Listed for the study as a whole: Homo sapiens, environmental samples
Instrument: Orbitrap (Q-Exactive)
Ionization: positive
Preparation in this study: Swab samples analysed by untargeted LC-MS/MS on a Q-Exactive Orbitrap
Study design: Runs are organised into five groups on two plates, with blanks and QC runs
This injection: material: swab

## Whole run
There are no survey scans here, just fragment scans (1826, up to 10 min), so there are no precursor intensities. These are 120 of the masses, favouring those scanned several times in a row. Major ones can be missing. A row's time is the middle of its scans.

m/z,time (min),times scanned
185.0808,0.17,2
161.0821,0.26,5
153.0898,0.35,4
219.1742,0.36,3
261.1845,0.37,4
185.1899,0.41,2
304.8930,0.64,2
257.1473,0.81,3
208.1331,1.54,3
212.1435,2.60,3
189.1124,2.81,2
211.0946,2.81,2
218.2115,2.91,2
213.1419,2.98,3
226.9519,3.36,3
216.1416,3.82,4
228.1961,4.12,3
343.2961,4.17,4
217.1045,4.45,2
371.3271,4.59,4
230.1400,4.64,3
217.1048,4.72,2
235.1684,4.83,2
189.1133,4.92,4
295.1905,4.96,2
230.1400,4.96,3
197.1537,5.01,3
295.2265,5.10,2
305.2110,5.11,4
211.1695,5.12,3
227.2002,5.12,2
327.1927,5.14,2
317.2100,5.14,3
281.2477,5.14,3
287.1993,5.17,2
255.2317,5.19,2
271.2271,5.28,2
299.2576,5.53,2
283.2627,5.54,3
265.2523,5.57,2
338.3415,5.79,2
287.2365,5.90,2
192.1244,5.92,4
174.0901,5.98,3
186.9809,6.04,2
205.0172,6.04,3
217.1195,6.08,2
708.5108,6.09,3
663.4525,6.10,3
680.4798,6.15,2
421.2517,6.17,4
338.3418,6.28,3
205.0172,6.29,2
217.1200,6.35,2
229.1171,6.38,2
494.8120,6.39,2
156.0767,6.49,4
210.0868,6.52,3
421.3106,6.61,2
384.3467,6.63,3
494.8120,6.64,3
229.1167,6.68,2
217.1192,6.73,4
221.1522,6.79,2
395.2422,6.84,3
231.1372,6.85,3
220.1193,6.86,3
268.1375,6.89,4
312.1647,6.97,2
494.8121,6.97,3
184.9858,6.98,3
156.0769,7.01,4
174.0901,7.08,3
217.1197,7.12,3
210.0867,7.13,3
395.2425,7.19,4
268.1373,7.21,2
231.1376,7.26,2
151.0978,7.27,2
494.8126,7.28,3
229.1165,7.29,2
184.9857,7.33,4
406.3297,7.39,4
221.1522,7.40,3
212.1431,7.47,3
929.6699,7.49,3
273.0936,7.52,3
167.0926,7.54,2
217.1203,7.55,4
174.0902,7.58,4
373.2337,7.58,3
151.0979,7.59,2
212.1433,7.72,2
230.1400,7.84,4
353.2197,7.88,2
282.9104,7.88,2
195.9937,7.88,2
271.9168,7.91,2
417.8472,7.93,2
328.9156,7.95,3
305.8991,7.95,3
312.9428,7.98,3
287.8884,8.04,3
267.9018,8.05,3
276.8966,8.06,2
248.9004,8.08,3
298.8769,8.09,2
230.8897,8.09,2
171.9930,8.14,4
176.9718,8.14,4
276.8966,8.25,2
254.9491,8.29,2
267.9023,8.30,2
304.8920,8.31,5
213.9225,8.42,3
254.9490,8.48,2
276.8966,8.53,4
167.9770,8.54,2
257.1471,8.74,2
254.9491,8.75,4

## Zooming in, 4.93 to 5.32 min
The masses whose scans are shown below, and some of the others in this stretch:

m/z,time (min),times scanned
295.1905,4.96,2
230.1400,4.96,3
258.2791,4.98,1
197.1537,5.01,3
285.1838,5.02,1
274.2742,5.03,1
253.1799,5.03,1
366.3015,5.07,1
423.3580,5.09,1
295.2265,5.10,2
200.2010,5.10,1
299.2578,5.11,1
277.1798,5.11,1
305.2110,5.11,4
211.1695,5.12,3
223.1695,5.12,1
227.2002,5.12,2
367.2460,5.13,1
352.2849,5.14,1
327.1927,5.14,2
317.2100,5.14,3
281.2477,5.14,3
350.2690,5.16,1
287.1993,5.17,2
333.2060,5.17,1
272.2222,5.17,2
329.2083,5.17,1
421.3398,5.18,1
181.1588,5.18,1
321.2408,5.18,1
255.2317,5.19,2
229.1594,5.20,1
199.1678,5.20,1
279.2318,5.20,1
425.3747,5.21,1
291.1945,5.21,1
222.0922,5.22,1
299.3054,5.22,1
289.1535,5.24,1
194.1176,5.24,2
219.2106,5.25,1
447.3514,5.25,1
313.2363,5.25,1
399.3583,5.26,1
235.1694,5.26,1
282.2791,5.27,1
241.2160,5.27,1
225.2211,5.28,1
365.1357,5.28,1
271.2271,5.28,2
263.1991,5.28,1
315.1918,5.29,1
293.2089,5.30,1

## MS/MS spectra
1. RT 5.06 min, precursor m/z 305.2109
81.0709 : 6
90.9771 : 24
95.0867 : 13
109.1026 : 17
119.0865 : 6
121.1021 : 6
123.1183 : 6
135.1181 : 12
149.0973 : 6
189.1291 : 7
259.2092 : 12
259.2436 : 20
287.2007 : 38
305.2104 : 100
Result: C19H29O3+; most likely C19H28O3 as [M+H]+. No structure assigned.

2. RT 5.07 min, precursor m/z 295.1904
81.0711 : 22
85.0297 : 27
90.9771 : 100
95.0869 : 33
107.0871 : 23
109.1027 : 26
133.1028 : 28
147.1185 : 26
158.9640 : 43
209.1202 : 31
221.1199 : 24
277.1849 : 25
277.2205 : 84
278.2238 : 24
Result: Ion formula probably C17H27O4+. Some main peaks are unassigned, so the spectrum may be mixed.

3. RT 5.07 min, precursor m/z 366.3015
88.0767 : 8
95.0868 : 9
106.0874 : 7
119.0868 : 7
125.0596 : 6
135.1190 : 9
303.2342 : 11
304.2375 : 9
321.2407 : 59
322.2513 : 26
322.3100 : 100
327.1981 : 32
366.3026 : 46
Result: Tentatively the lipid FA 18:3 amide of diethanolamine (C22H39NO3, [M+H]+). This scan alone may not settle the call.
Fragment ions: m/z 88.0767 C4H10NO+ | m/z 95.0868 C7H11+ | m/z 106.0874 C4H12NO2+ | m/z 119.0868 C9H11+ | m/z 125.0596 C7H9O2+ | m/z 303.2342 C20H31O2+ | m/z 322.2513 C20H34O3+• | m/z 322.3100 C21H40NO+ (CO2 lost) | m/z 366.3026 C22H40NO3+ precursor

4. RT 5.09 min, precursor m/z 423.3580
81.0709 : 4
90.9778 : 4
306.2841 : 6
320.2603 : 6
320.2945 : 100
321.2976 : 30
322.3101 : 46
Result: [M+H]+ of C25H46N2O3; a weak lead is CCCCCC=CCC=CCCCCCCCC(=O)NCCC[N+](C)(C)CC(=O)[O-] or something close to it.
Fragment ions: m/z 320.2603 C20H34NO2+ (C5H13NO lost) | m/z 320.2945 C21H38NO+ (C4H9NO2 lost) | m/z 322.3101 C21H40NO+ (C4H7NO2 lost)

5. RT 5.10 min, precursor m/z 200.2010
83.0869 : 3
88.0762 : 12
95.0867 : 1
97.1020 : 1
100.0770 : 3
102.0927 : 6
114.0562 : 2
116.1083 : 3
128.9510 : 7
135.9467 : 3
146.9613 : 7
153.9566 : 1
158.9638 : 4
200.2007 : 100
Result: The ion is C12H26NO+. This scan alone may not settle the call.

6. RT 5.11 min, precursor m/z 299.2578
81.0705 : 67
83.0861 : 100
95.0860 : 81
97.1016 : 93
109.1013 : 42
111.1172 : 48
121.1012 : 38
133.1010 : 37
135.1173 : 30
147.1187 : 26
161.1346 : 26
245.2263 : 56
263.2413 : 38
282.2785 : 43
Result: C18H35O3+; most likely C18H34O3 as [M+H]+. No structure assigned.
Fragment ions: m/z 81.0705 C6H9+ | m/z 83.0861 C6H11+ | m/z 95.0860 C7H11+ | m/z 97.1016 C7H13+ | m/z 109.1013 C8H13+ (C10H22O3 lost) | m/z 111.1172 C8H15+ (C10H20O3 lost) | m/z 121.1012 C9H13+ | m/z 133.1010 C10H13+ | m/z 135.1173 C10H15+ | m/z 245.2263 C18H29+ (3 H2O lost)
Candidates for C18H34O3 [M+H]+, with the chance of each: FA 18:1+1O, CCCCCCCCC1OC1CCCCCCCC(=O)O (0.31) | 10-Oxooctadecanoic acid, CCCCCCCCC(=O)CCCCCCCCC(=O)O (0.05) | 12-Oxooctadecanoic acid, CCCCCCC(=O)CCCCCCCCCCC(=O)O (0.04) | something else (0.60)

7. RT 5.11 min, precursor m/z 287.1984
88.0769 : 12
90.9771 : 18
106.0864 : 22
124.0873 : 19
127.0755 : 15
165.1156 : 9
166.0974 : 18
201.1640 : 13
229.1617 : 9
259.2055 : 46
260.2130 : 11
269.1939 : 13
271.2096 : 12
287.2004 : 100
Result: Elutes with scan 1, and together they fit one molecule, C19H28O3, as [M+H]+ there and [M+H-H2O]+ here. From this scan alone: Neutral losses: CO to 259.2055. Fragments with one fitting formula: 124.0873 C6H10N3+, 106.0864 C4H12NO2+. No confident formula. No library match.

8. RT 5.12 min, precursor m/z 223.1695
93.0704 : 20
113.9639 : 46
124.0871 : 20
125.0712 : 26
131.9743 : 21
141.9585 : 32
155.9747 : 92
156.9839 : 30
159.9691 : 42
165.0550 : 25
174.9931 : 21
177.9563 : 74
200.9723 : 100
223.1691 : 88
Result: Ion formula probably C14H23O2+. Possibly formed in the source. Some main peaks are unassigned, so the spectrum may be mixed.

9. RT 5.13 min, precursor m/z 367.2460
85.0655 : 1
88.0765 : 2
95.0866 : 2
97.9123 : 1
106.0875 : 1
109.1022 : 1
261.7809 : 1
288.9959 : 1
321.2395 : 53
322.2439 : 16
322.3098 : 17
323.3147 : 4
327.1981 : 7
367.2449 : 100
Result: [M+Na]+ of C19H36O5; a weak lead is bempedoic acid, CC(C)(CCCCCC(O)CCCCCC(C)(C)C(=O)O)C(=O)O or something close to it. This scan alone may not settle the call.
Fragment ions: m/z 321.2395 C18H34NaO3+ (CH2O2 lost) | m/z 367.2449 C19H36NaO5+ precursor

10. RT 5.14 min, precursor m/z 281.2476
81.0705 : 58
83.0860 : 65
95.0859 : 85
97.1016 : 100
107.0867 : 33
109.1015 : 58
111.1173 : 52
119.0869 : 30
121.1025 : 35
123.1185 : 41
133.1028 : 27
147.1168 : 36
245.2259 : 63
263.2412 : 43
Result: Elutes with scan 6, and together they fit one molecule, C18H34O3, as [M+H]+ there and [M+H-H2O]+ here. That would make the ion C18H33O2+.
Fragment ions: m/z 81.0705 C6H9+ | m/z 83.0860 C6H11+ (C12H22O2 lost) | m/z 95.0859 C7H11+ (C11H22O2 lost) | m/z 97.1016 C7H13+ (C11H20O2 lost) | m/z 107.0867 C8H11+ (C10H22O2 lost) | m/z 109.1015 C8H13+ (C10H20O2 lost) | m/z 111.1173 C8H15+ (C10H18O2 lost) | m/z 119.0869 C9H11+ | m/z 147.1168 C11H15+

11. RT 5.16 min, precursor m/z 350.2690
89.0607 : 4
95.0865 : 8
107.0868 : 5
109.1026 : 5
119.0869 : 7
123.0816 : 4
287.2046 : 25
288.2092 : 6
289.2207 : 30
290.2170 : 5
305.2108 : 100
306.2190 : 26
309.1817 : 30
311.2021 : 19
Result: Ion formula probably C21H36NO3+.
Fragment ions: m/z 95.0865 C7H11+ | m/z 107.0868 C8H11+ | m/z 119.0869 C9H11+ | m/z 123.0816 C8H11O+ | m/z 305.2108 C19H29O3+ (C2H7N lost) | m/z 306.2190 C19H30O3+•
Candidates for C21H32O3 [M+NH4]+, with the chance of each: oxymetholone, CC12CC(=CO)C(=O)CC1CCC1C2CCC2(C)C1CCC2(C)O (0.09) | Alfaxalone, CC(=O)C1CCC2C3CCC4CC(O)CCC4(C)C3C(=O)CC12C (0.04) | something else (0.87)

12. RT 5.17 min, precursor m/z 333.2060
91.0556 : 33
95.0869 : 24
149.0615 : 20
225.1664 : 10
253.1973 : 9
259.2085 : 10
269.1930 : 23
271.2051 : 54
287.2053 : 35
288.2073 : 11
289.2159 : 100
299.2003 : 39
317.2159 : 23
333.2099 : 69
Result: No confident formula. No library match.

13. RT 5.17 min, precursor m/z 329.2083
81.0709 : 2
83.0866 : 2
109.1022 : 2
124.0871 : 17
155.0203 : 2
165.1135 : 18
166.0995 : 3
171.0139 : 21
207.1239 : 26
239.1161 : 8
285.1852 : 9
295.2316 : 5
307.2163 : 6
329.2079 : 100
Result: The ion is C19H30NaO3+. Another ion of the same compound would help confirm this.

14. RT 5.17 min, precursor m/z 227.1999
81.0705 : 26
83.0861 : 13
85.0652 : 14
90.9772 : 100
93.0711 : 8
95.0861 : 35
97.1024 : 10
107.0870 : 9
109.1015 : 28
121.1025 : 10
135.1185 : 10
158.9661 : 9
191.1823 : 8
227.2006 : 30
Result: C14H27O2+; most likely C14H26O2 as [M+H]+. No structure assigned. This scan alone may not settle the call.
Fragment ions: m/z 81.0705 C6H9+ (C8H18O2 lost) | m/z 83.0861 C6H11+ (C8H16O2 lost) | m/z 85.0652 C5H9O+ (C9H18O lost) | m/z 93.0711 C7H9+ | m/z 95.0861 C7H11+ (C7H16O2 lost) | m/z 97.1024 C7H13+ (C7H14O2 lost) | m/z 109.1015 C8H13+ (C6H14O2 lost) | m/z 227.2006 C14H27O2+ precursor

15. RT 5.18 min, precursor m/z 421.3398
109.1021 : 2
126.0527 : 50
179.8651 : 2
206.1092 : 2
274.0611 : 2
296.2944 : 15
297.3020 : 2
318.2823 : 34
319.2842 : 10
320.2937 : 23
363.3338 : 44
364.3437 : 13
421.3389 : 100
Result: [M+Na]+ of C23H46N2O3; probably pendecamaine, CCCCCCCCCCCCCCCC(=O)NCCC[N+](C)(C)CC(=O)[O-] or a near isomer. Class: Carboxylic acids and derivatives. Another ion of the same compound would help confirm this.
Fragment ions: m/z 126.0527 C4H9NNaO2+ | m/z 296.2944 C19H38NO+ (C4H8NNaO2 lost) | m/z 320.2937 C19H39NNaO+ (C4H7NO2 lost) | m/z 421.3389 C23H46N2NaO3+ precursor

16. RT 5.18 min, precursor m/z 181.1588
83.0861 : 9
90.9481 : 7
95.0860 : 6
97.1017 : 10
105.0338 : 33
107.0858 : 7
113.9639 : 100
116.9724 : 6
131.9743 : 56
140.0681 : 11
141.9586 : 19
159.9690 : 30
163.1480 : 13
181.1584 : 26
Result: The ion is C12H21O+. Some main peaks are unassigned, so the spectrum may be mixed.

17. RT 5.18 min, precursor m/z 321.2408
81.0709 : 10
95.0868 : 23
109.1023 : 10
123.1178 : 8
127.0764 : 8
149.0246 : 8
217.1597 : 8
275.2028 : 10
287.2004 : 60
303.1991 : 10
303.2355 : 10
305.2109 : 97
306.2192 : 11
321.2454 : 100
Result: Comes out with scan 6, and together they fit one molecule, C18H34O3, as [M+H]+ there and [M+Na]+ here. Without that clue: Fragments with one fitting formula: 127.0764 C7H11O2+, 123.1178 C9H15+, 109.1023 C8H13+. Candidate ion formulas, none certain: C20H33O3+ 0.25. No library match.

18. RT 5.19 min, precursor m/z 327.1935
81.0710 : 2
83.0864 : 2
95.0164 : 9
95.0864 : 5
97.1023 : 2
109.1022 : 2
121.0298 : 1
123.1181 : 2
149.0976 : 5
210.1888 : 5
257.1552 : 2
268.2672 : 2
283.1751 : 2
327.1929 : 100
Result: Elutes with scan 1, and together they fit one molecule, C19H28O3, as [M+H]+ there and [M+Na]+ here. That would make the ion C19H28NaO3+.

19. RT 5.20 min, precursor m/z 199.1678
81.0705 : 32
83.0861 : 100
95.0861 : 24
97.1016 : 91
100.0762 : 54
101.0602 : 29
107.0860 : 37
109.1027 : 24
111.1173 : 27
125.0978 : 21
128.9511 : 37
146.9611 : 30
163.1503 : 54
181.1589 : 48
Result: Neutral losses: H2O to 181.1589. Fragments with one fitting formula: 111.1173 C8H15+, 101.0602 C5H9O2+, 97.1016 C7H13+, 95.0861 C7H11+. No confident formula. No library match.

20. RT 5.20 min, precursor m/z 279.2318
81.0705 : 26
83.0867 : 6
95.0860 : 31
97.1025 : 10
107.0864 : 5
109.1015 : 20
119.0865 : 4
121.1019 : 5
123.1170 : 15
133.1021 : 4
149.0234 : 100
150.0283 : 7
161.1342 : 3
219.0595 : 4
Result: The ion is C18H31O2+.

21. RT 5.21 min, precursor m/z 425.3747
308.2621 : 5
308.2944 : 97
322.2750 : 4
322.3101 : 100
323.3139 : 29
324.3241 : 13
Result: [M+H]+ of C25H48N2O3; a weak lead is CCCCCCCCC=CCCCCCCCC(=O)NCCC[N+](C)(C)CC(=O)[O-] or something close to it.
Fragment ions: m/z 308.2944 C20H38NO+ (C5H11NO2 lost) | m/z 322.2750 C20H36NO2+ (C5H13NO lost) | m/z 322.3101 C21H40NO+ (C4H9NO2 lost)

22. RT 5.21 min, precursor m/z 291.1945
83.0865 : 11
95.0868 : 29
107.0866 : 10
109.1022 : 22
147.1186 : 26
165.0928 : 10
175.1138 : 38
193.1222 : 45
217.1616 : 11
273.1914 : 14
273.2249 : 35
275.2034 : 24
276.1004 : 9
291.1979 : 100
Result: The ion is C18H27O3+. This scan alone may not settle the call.

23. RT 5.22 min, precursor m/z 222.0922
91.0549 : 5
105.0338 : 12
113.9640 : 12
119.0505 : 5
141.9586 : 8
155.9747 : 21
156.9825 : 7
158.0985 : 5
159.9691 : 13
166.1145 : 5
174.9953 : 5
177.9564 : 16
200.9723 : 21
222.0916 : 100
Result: Reads as iron adduct ion (FeC8H22O3+).

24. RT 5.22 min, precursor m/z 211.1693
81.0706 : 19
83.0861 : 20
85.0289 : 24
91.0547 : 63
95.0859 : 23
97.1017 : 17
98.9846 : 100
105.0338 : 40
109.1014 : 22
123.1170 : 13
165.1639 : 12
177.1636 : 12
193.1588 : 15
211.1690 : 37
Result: C13H23O2+; most likely C13H22O2 as [M+H]+. No structure assigned.
Fragment ions: m/z 81.0706 C6H9+ (C7H14O2 lost) | m/z 83.0861 C6H11+ (C7H12O2 lost) | m/z 85.0289 C4H5O2+ (C9H18 lost) | m/z 91.0547 C7H7+ | m/z 95.0859 C7H11+ (C6H12O2 lost) | m/z 97.1017 C7H13+ (C6H10O2 lost) | m/z 109.1014 C8H13+ (C5H10O2 lost) | m/z 123.1170 C9H15+ (C4H8O2 lost) | m/z 165.1639 C12H21+ (CH2O2 lost) | m/z 193.1588 C13H21O+ (H2O lost) | m/z 211.1690 C13H23O2+ precursor

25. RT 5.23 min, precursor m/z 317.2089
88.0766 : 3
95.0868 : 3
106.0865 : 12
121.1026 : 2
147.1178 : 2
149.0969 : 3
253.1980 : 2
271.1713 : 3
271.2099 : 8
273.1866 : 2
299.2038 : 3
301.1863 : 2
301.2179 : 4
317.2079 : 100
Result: Ion formula probably C18H30NaO3+. This scan alone may not settle the call.

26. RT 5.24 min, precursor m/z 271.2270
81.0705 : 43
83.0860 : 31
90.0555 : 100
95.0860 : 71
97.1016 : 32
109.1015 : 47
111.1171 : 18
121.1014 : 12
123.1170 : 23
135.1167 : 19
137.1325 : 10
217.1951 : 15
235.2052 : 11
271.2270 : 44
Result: C16H31O3+; most likely C16H30O3 as [M+H]+. No structure assigned.
Fragment ions: m/z 81.0705 C6H9+ (C10H22O3 lost) | m/z 83.0860 C6H11+ (C10H20O3 lost) | m/z 95.0860 C7H11+ (C9H20O3 lost) | m/z 97.1016 C7H13+ (C9H18O3 lost) | m/z 109.1015 C8H13+ (C8H18O3 lost) | m/z 111.1171 C8H15+ (C8H16O3 lost) | m/z 121.1014 C9H13+ | m/z 123.1170 C9H15+ (C7H16O3 lost) | m/z 135.1167 C10H15+ | m/z 137.1325 C10H17+ (C6H14O3 lost) | m/z 217.1951 C16H25+ (3 H2O lost) | m/z 235.2052 C16H27O+ (2 H2O lost) | m/z 271.2270 C16H31O3+ precursor

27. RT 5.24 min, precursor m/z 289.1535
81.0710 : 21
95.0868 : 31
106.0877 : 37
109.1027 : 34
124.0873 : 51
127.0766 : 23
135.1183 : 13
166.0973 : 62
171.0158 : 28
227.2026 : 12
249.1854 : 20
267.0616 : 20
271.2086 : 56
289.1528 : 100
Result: Ion formula probably C12H27NaO4P+. This spectrum alone may not be enough to confirm it.

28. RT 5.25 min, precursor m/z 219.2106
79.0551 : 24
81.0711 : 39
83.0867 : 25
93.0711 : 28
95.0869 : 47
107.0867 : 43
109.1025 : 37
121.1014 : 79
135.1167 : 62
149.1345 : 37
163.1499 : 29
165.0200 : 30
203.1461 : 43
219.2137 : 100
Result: The ion is C16H27+. This scan alone may not settle the call.
Fragment ions: m/z 79.0551 C6H7+ (C10H20 lost) | m/z 81.0711 C6H9+ (C10H18 lost) | m/z 83.0867 C6H11+ (C10H16 lost) | m/z 93.0711 C7H9+ (C9H18 lost) | m/z 107.0867 C8H11+ (C8H16 lost) | m/z 121.1014 C9H13+ (C7H14 lost) | m/z 135.1167 C10H15+ (C6H12 lost) | m/z 219.2137 C16H27+ precursor

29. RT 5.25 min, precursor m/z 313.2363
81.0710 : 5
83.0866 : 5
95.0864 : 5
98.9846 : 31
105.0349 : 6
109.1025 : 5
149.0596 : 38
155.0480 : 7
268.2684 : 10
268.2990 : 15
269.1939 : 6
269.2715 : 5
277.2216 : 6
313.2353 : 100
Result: Fragments with one fitting formula: 95.0864 C7H11+. No confident formula. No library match.

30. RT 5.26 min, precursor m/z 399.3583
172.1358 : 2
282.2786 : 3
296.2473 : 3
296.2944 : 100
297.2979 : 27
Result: [M+H]+ of C23H46N2O3; probably pendecamaine, CCCCCCCCCCCCCCCC(=O)NCCC[N+](C)(C)CC(=O)[O-] or a near isomer. Class: Carboxylic acids and derivatives.
Fragment ions: m/z 296.2944 C19H38NO+ (C4H9NO2 lost)

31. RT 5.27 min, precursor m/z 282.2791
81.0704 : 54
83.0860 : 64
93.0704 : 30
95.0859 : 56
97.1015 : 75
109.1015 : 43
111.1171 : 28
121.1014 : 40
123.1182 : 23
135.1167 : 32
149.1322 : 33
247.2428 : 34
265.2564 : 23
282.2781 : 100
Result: Neutral losses: H2O + NH3 to 247.2428. Fragments with one fitting formula: 111.1171 C8H15+, 109.1015 C8H13+, 97.1015 C7H13+, 95.0859 C7H11+, 83.0860 C6H11+, 81.0704 C6H9+. No confident formula. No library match.

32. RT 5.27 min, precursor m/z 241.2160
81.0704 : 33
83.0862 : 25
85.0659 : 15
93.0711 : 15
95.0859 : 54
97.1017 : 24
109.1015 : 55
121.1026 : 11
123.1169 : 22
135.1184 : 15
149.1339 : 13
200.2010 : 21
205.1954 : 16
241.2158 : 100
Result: C15H29O2+; most likely C15H28O2 as [M+H]+. No structure assigned.
Fragment ions: m/z 81.0704 C6H9+ (C9H20O2 lost) | m/z 83.0862 C6H11+ (C9H18O2 lost) | m/z 85.0659 C5H9O+ (C10H20O lost) | m/z 93.0711 C7H9+ | m/z 95.0859 C7H11+ (C8H18O2 lost) | m/z 97.1017 C7H13+ (C8H16O2 lost) | m/z 109.1015 C8H13+ (C7H16O2 lost) | m/z 123.1169 C9H15+ (C6H14O2 lost) | m/z 205.1954 C15H25+ (2 H2O lost) | m/z 241.2158 C15H29O2+ precursor

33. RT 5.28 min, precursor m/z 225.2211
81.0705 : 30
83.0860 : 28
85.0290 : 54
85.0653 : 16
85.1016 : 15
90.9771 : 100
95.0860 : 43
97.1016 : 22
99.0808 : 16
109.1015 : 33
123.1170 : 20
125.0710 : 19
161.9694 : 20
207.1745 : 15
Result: C15H29O+; most likely C15H28O as [M+H]+. No structure assigned.

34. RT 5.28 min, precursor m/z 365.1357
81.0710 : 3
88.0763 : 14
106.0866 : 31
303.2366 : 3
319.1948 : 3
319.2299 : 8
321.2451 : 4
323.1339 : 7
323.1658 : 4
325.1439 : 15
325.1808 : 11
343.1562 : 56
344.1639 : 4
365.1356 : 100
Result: The ion is C20H22NaO5+. This scan alone may not settle the call.

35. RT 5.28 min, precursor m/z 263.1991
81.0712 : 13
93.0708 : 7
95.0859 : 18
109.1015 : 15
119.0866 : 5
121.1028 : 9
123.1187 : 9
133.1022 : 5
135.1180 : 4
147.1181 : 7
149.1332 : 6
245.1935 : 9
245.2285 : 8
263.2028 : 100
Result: Fragments with one fitting formula: 109.1015 C8H13+, 95.0859 C7H11+. No confident formula. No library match.

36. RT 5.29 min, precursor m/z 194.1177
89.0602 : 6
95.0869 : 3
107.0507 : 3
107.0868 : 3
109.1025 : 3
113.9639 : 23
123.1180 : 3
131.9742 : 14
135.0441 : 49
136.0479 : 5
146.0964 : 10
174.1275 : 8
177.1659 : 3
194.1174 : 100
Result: C11H16NO2+; most likely C11H15NO2 as [M+H]+. No structure assigned. This scan alone may not settle the call.
Fragment ions: m/z 107.0868 C8H11+ (C3H5NO2 lost) | m/z 109.1025 C8H13+ (C3H3NO2 lost) | m/z 123.1180 C9H15+ (C2HNO2 lost) | m/z 135.0441 C8H7O2+ (C3H9N lost) | m/z 146.0964 C10H12N+ (CH4O2 lost) | m/z 194.1174 C11H16NO2+ precursor

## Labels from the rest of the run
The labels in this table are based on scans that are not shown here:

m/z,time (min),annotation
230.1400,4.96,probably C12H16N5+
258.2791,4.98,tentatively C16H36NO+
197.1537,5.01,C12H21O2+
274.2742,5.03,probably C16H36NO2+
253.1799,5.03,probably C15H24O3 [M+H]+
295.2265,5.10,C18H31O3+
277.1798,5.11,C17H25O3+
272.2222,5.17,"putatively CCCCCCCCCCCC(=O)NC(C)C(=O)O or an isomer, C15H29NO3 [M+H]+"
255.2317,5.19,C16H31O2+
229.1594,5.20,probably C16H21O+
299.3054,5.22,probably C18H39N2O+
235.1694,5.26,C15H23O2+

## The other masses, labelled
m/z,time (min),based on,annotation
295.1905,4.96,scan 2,tentatively C17H27O4+ (the spectrum may be mixed)
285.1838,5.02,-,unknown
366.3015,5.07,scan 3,"tentatively FA 18:3 amide of diethanolamine, C22H39NO3 [M+H]+"
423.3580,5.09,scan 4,"tentatively CCCCCC=CCC=CCCCCCCCC(=O)NCCC[N+](C)(C)CC(=O)[O-] or an isomer, C25H46N2O3 [M+H]+"
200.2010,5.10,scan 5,probably C12H26NO+
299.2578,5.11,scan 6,probably C18H34O3 [M+H]+
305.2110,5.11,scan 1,probably C19H28O3 [M+H]+
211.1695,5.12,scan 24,probably C13H22O2 [M+H]+
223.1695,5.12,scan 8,tentatively C14H23O2+ (the spectrum may be mixed)
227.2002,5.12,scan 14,probably C14H26O2 [M+H]+
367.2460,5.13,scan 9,"tentatively bempedoic acid or an isomer, C19H36O5 [M+Na]+"
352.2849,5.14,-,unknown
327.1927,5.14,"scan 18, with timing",probably [M+Na]+ of the molecule that gives 305.2110 (C19H28O3)
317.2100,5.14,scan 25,tentatively C18H30NaO3+
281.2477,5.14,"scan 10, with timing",probably [M+H-H2O]+ of the molecule that gives 299.2578 (C18H34O3)
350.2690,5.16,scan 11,tentatively C21H36NO3+
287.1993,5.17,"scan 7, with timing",probably [M+H-H2O]+ of the molecule that gives 305.2110 (C19H28O3)
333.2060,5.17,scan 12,unknown
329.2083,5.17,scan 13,probably C19H30NaO3+
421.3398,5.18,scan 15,"likely pendecamaine or an isomer, C23H46N2O3 [M+Na]+, usually a lab contaminant"
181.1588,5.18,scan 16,probably C12H21O+ (the spectrum may be mixed)
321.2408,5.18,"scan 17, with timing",probably [M+Na]+ of the molecule that gives 299.2578 (C18H34O3)
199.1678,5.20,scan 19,unknown
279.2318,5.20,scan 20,probably C18H31O2+
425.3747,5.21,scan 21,"tentatively CCCCCCCCC=CCCCCCCCC(=O)NCCC[N+](C)(C)CC(=O)[O-] or an isomer, C25H48N2O3 [M+H]+, usually a lab contaminant"
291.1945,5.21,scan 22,probably C18H27O3+
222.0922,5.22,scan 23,probably an iron adduct ion
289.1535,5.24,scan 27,tentatively C12H27NaO4P+
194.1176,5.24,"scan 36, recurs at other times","probably C11H15NO2 [M+H]+ (perhaps background, or a peak's tail)"
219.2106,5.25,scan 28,probably C16H27+
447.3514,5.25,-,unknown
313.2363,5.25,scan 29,unknown
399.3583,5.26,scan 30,"likely pendecamaine or an isomer, C23H46N2O3 [M+H]+, usually a lab contaminant"
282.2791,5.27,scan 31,unknown
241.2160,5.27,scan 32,probably C15H28O2 [M+H]+
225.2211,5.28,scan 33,probably C15H28O [M+H]+
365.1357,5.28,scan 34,probably C20H22NaO5+
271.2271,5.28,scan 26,probably C16H30O3 [M+H]+
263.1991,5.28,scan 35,unknown
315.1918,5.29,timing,probably [M+2Na-H]+ of the molecule that gives 271.2271 (C16H30O3)
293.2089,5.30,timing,probably [M+Na]+ of the molecule that gives 271.2271 (C16H30O3)

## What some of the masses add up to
- At 5.11 min, 3 masses probably come from one molecule, C18H34O3: 299.2578 [M+H]+, 321.2408 [M+Na]+ and 281.2477 [M+H-H2O]+.
- At 5.11 min, 3 masses probably come from one molecule, C19H28O3: 305.2110 [M+H]+, 327.1927 [M+Na]+ and 287.1993 [M+H-H2O]+.
- At 5.28 min, 3 masses probably come from one molecule, C16H30O3: 271.2271 [M+H]+, 293.2089 [M+Na]+ and 315.1918 [M+2Na-H]+.